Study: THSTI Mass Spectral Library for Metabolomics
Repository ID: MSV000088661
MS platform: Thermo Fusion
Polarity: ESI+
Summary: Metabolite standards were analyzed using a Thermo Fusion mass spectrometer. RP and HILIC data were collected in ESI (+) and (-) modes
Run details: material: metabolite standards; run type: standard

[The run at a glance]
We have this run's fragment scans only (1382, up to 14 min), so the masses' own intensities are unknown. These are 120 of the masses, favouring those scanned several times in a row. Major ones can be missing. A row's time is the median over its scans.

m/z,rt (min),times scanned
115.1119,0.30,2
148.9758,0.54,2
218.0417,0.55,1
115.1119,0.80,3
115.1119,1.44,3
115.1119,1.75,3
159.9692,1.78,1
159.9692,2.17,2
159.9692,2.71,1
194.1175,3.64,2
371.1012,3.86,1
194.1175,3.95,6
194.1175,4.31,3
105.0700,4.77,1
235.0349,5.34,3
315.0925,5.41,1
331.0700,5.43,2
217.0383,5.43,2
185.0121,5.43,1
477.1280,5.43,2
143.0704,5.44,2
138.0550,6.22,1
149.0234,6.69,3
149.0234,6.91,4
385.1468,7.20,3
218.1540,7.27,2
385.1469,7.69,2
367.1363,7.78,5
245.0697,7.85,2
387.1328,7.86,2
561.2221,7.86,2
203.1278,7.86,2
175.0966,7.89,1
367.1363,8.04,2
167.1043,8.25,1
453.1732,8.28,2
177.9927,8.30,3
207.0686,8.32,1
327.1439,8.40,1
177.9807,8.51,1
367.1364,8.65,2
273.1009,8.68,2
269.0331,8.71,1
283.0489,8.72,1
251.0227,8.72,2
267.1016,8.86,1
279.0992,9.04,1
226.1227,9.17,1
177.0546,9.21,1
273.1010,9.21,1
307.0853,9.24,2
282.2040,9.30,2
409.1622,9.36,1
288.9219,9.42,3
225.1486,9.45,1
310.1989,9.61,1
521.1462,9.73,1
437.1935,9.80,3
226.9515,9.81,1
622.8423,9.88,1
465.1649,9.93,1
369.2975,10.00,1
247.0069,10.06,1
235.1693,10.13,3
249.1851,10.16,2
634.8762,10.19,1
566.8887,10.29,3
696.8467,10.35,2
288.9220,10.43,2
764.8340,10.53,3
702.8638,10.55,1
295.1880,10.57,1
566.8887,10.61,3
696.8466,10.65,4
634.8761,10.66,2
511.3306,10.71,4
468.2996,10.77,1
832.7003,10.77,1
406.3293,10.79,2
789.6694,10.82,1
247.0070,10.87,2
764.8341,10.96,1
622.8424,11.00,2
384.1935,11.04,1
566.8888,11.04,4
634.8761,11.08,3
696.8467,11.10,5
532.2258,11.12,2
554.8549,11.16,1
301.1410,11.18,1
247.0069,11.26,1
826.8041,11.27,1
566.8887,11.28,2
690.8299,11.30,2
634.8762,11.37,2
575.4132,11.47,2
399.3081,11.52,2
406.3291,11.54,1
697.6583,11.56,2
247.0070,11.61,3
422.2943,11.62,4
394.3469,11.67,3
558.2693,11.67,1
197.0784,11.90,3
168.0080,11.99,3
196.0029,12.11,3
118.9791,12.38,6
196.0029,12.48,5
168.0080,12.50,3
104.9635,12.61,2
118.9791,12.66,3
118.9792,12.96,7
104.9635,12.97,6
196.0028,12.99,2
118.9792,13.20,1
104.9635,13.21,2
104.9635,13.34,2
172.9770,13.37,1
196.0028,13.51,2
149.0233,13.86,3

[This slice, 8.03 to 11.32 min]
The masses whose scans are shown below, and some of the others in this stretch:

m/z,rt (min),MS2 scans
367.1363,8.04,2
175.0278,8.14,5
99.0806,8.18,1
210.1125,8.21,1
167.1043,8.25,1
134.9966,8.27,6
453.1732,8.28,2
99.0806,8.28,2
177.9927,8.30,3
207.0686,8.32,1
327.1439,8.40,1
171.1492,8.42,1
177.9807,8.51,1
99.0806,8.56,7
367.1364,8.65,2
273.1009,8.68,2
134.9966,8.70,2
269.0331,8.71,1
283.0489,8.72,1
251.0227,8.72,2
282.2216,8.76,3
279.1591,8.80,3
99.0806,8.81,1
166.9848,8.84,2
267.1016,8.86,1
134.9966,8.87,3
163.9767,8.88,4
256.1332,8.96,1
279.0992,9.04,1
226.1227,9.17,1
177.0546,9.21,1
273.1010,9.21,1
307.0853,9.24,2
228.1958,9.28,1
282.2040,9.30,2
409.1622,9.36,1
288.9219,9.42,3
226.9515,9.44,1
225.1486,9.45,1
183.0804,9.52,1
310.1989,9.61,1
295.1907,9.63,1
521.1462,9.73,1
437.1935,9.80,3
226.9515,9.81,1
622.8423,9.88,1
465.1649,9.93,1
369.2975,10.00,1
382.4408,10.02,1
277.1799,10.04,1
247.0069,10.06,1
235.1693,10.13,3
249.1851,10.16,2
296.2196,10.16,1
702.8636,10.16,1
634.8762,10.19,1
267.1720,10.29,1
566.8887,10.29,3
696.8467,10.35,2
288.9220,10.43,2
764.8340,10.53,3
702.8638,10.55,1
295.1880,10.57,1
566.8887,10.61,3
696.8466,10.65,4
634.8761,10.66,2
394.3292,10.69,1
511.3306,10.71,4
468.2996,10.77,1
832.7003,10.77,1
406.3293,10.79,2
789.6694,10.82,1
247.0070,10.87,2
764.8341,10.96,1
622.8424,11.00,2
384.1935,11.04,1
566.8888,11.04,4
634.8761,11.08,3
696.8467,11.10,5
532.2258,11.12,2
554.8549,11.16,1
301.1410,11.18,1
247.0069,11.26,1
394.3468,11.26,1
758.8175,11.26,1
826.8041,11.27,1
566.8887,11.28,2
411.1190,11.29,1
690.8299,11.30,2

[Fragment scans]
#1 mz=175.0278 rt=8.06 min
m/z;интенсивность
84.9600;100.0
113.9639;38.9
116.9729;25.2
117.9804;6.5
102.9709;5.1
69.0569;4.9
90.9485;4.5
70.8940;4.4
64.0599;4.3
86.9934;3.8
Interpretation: Likely inorganic or metal-containing ion. Estimated probability 0.80.

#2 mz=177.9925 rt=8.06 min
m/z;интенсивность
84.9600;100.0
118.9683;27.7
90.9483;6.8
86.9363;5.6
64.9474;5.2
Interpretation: Likely inorganic or metal-containing ion. Estimated probability 0.80.

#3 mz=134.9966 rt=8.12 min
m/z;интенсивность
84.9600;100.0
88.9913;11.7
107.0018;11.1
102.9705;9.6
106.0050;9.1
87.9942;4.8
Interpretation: Reads as calcium adduct ion (CaC2H7O4+). Estimated probability 0.92.

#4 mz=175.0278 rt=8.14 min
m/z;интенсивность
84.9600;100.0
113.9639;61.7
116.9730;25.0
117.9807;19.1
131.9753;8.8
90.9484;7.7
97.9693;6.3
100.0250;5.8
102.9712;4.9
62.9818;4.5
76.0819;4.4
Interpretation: Likely inorganic or metal-containing ion. Estimated probability 0.80.

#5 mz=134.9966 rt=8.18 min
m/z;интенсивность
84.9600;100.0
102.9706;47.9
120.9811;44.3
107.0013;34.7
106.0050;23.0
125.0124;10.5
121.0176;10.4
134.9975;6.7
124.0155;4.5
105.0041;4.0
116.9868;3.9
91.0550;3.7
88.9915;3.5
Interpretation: Reads as calcium adduct ion (CaC2H7O4+). Estimated probability 0.91.

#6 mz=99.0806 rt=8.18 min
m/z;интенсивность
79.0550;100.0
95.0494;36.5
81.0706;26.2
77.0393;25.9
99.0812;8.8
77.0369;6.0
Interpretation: Ion C6H11O+, likely [M+H]+ of C6H10O; structure open.

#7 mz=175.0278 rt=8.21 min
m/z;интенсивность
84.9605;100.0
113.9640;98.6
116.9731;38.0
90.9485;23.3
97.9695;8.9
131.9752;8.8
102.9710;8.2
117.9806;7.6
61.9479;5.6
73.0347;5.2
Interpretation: Likely inorganic or metal-containing ion. Estimated probability 0.80.

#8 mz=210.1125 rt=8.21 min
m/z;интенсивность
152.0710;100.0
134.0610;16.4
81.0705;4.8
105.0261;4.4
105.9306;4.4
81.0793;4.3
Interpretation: Ion C11H16NO3+, likely [M+H]+ of C11H15NO3; structure open. Estimated probability 0.90.
Ranked candidates for C11H15NO3 [M+H]+: Cc1ncc(CO)c2c1OC(C)(C)OC2 (0.20); not listed (0.80)
Peak formulas, by exact mass: 81.0705 = C6H9+; 134.0610 = C8H8NO+ (C3H8O2 lost); 152.0710 = C8H10NO2+ (C3H6O lost)

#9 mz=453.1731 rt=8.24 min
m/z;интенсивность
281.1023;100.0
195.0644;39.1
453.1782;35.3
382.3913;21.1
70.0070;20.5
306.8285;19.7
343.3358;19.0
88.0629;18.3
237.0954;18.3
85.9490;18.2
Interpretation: Ion formula probably C20H30NaO10+. Estimated probability 0.72.
Ranked candidates for C20H30O10 [M+Na]+: CC(C)CC1OC(=O)COC(=O)C(C(C)C)OC(=O)C(C(C)C)OC(=O)COC1=O (in silico) (0.12); not listed (0.88)
Peak formulas, by exact mass: 195.0644 = C8H12NaO4+; 281.1023 = C12H18NaO6+; 453.1782 = precursor

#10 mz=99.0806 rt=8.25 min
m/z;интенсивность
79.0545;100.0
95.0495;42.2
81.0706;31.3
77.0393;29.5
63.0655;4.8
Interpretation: Ion C6H11O+, likely [M+H]+ of C6H10O; structure open.

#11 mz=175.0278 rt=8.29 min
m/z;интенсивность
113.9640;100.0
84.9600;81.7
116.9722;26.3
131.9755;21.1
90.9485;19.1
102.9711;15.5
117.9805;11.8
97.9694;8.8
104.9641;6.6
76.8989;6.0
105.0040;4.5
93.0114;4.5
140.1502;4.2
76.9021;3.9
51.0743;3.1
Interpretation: Likely inorganic or metal-containing ion. Estimated probability 0.80.

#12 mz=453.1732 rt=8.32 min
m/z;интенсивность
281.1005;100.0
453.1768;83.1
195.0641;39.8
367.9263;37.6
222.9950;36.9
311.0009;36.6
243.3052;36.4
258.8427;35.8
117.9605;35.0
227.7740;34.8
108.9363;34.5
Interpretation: Ion formula probably C20H30NaO10+.

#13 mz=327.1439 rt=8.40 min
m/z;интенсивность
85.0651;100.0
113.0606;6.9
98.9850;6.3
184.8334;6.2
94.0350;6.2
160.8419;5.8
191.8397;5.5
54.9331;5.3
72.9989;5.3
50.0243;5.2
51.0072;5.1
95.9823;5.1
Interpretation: Small ions: 113.0606 C6H9O2+, 85.0651 C5H9O+.

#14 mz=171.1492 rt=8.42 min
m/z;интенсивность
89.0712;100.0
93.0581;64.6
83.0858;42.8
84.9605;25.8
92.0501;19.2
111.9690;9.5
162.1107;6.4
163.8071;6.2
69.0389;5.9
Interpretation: Ion C9H19N2O+, likely [M+H]+ of C9H18N2O; structure open. Estimated probability 0.95.
Peak formulas, by exact mass: 83.0858 = C6H11+ (C3H8N2O lost); 89.0712 = C3H9N2O+ (C6H10 lost); 92.0501 = C6H6N+; 93.0581 = C6H7N+•

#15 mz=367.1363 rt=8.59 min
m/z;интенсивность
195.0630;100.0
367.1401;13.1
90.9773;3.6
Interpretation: Ion formula probably C16H24NaO8+. This ion alone may not settle the call.

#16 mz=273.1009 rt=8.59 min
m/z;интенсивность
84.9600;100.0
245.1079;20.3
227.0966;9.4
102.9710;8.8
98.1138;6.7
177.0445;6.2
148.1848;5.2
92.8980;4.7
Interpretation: Reads as calcium adduct ion (CaC11H21O5+). Estimated probability 0.73.

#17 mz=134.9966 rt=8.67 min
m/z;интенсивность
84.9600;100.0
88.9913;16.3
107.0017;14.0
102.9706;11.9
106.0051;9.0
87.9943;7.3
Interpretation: Reads as calcium adduct ion (CaC2H7O4+). Estimated probability 0.92.

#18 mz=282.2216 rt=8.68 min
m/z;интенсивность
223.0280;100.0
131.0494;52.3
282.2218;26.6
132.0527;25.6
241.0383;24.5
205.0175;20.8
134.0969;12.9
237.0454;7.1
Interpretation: The ion is C20H28N+. This scan alone may not settle the call. Much of the strong signal is not assigned to this ion.

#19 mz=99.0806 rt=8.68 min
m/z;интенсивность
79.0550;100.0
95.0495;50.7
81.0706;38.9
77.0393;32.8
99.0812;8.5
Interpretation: Ion C6H11O+, likely [M+H]+ of C6H10O; structure open.

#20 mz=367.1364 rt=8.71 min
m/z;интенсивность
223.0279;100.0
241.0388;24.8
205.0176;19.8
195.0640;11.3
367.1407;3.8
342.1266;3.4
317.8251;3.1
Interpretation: No confident match or formula.

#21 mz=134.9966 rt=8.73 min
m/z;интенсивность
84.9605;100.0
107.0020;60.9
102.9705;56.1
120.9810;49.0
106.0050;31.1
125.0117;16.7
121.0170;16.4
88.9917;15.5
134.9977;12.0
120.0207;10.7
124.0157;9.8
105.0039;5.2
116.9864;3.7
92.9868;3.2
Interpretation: Reads as calcium adduct ion (CaC2H7O4+). Estimated probability 0.91.

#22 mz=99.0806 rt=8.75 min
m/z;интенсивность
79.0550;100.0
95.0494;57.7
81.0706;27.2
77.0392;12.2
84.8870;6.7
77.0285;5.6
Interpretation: Ion C6H11O+, likely [M+H]+ of C6H10O; structure open.

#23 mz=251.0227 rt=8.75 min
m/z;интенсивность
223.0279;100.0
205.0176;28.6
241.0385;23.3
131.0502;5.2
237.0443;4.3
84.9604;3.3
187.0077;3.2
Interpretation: Likely metal adduct ion. Estimated probability 0.85.

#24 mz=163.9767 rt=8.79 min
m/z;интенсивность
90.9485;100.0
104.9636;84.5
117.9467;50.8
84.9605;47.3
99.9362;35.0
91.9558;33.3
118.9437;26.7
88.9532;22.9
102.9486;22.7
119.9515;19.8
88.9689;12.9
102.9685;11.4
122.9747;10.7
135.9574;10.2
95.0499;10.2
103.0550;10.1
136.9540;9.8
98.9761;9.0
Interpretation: Likely inorganic or metal-containing ion. Estimated probability 0.80.

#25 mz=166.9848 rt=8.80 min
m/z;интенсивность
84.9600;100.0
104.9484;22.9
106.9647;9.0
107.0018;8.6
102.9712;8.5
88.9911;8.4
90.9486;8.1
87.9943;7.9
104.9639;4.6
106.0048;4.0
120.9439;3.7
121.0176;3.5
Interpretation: Likely inorganic or metal-containing ion. Estimated probability 0.80.

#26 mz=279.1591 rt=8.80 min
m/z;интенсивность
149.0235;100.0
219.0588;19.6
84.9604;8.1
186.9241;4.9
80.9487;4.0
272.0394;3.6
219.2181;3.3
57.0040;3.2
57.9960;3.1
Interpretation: Ion C16H23O4+, likely [M+H]+ of C16H22O4; structure open. Estimated probability 0.99.
Peak formulas, by exact mass: 149.0235 = C8H5O3+

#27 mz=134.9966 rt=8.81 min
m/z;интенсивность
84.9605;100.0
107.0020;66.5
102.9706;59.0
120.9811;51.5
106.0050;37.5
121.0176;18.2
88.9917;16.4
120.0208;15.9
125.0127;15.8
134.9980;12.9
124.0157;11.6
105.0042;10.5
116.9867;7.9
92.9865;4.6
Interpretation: Reads as calcium adduct ion (CaC2H7O4+). Estimated probability 0.91.

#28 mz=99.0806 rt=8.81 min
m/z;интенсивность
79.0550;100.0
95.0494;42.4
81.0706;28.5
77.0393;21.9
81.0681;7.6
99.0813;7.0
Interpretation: Ion C6H11O+, likely [M+H]+ of C6H10O; structure open.

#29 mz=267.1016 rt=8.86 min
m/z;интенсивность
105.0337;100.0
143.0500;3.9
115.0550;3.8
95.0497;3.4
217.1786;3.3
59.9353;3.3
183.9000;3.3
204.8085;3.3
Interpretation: The ion is C17H15O3+. Estimated probability 0.94.
Peak formulas, by exact mass: 105.0337 = C7H5O+

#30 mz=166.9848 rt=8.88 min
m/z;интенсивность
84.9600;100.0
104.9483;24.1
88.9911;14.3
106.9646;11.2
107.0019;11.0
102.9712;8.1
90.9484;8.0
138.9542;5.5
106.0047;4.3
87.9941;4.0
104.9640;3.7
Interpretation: Likely inorganic or metal-containing ion. Estimated probability 0.80.

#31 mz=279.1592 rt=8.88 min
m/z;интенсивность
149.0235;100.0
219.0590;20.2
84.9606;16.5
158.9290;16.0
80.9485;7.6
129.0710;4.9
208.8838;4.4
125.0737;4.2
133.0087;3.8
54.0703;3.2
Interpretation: Ion C16H23O4+, likely [M+H]+ of C16H22O4; structure open. Estimated probability 0.99.
Peak formulas, by exact mass: 129.0710 = C10H9+; 149.0235 = C8H5O3+

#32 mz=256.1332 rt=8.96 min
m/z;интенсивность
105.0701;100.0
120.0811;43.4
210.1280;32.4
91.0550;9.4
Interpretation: Ion C16H18NO2+, likely [M+H]+ of C16H17NO2; structure open. Estimated probability 0.95.
Peak formulas, by exact mass: 91.0550 = C7H7+; 105.0701 = C8H9+; 120.0811 = C8H10N+

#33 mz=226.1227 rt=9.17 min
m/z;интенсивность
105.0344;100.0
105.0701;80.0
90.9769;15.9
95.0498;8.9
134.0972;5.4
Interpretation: The ion is C15H16NO+. Estimated probability 1.00.
Peak formulas, by exact mass: 95.0498 = C6H7O+; 105.0344 = C7H5O+; 105.0701 = C8H9+; 134.0972 = C9H12N+ (C6H4O lost)

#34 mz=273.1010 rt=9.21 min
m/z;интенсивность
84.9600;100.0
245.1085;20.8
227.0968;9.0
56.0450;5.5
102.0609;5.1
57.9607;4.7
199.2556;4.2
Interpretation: Reads as calcium adduct ion (CaC11H21O5+). Estimated probability 0.73.

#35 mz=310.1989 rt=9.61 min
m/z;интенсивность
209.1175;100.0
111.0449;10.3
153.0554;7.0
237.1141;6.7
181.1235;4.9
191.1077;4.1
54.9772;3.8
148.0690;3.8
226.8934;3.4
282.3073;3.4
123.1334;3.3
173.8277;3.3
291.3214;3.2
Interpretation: Unassigned.

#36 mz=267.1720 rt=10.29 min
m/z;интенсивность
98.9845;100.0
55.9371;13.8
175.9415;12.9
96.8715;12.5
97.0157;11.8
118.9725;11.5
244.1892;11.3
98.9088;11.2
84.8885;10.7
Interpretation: Ion C12H28O4P+, likely [M+H]+ of C12H27O4P; structure open. Estimated probability 0.91. Likely class: Organic phosphoric acids and derivatives.
Ranked candidates for C12H27O4P [M+H]+: Tributyl phosphate, CCCCOP(=O)(OCCCC)OCCCC (0.34); Triisobutyl phosphate, CC(C)COP(=O)(OCC(C)C)OCC(C)C (0.05); not listed (0.61)
Peak formulas, by exact mass: 98.9845 = H4O4P+

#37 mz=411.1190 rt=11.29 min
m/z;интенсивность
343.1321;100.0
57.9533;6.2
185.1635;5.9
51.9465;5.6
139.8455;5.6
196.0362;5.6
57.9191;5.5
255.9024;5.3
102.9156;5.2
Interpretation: Formula candidates: C21H19N2O7+, score 0.20.

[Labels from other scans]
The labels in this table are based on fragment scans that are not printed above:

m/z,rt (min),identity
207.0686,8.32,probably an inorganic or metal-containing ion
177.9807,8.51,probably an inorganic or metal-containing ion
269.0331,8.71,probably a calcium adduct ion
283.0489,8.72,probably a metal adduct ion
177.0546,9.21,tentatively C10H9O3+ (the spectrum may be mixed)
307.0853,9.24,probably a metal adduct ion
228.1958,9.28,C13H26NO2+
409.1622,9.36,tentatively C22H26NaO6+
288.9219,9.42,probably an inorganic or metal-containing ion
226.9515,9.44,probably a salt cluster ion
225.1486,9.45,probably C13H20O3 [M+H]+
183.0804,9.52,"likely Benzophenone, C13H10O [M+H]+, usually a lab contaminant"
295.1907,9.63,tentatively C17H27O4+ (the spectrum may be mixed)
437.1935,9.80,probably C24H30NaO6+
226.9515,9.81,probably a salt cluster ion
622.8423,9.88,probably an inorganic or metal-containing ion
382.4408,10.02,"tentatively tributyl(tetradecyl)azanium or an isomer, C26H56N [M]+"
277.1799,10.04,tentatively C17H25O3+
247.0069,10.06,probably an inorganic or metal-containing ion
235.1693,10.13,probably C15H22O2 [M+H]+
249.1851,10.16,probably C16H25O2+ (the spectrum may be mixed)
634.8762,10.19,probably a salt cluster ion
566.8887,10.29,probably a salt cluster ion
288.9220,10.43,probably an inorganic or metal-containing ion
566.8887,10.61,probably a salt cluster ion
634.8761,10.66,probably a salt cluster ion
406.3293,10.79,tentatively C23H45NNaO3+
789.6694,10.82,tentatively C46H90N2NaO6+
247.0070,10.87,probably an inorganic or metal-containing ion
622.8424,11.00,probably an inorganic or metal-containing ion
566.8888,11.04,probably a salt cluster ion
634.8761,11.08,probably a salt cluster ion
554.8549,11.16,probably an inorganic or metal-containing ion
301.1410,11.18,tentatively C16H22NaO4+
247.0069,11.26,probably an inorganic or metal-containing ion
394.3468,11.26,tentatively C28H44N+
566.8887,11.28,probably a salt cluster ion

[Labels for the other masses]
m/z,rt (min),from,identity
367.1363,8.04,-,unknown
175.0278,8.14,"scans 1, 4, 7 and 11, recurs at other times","probably an inorganic or metal-containing ion (perhaps background, or a peak's tail)"
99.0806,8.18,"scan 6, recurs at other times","probably C6H10O [M+H]+ (perhaps background, or a peak's tail)"
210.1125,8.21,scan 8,probably C11H15NO3 [M+H]+
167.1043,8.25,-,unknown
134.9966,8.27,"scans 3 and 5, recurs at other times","probably a calcium adduct ion (perhaps background, or a peak's tail)"
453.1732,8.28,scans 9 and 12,tentatively C20H30NaO10+
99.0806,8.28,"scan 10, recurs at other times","probably C6H10O [M+H]+ (perhaps background, or a peak's tail)"
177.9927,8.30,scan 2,probably an inorganic or metal-containing ion
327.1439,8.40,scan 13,unknown
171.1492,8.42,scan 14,probably C9H18N2O [M+H]+
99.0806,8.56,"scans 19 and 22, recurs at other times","probably C6H10O [M+H]+ (perhaps background, or a peak's tail)"
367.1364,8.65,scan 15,tentatively C16H24NaO8+
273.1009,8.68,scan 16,probably a calcium adduct ion
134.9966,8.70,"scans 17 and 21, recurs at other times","probably a calcium adduct ion (perhaps background, or a peak's tail)"
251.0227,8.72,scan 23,probably a metal adduct ion
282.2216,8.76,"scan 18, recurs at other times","probably C20H28N+ (the spectrum may be mixed) (perhaps background, or a peak's tail)"
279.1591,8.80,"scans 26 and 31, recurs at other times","probably C16H22O4 [M+H]+ (perhaps background, or a peak's tail)"
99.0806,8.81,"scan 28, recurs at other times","probably C6H10O [M+H]+ (perhaps background, or a peak's tail)"
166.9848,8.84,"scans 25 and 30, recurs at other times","probably an inorganic or metal-containing ion (perhaps background, or a peak's tail)"
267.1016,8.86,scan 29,C17H15O3+
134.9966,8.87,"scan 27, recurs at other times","probably a calcium adduct ion (perhaps background, or a peak's tail)"
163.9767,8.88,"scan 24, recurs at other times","probably an inorganic or metal-containing ion (perhaps background, or a peak's tail)"
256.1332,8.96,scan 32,probably C16H17NO2 [M+H]+
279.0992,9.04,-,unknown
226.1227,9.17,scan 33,C15H16NO+
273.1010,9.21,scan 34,probably a calcium adduct ion
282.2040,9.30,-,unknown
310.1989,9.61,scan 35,unknown
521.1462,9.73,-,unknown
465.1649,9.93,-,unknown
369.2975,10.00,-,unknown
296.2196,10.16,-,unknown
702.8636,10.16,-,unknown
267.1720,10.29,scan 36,probably C12H27O4P [M+H]+
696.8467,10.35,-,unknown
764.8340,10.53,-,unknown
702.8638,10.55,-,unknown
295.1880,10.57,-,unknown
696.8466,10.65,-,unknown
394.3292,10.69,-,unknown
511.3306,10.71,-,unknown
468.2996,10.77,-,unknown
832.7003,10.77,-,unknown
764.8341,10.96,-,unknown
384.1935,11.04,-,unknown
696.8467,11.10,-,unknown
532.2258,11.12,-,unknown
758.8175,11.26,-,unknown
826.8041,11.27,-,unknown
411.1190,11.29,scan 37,unknown
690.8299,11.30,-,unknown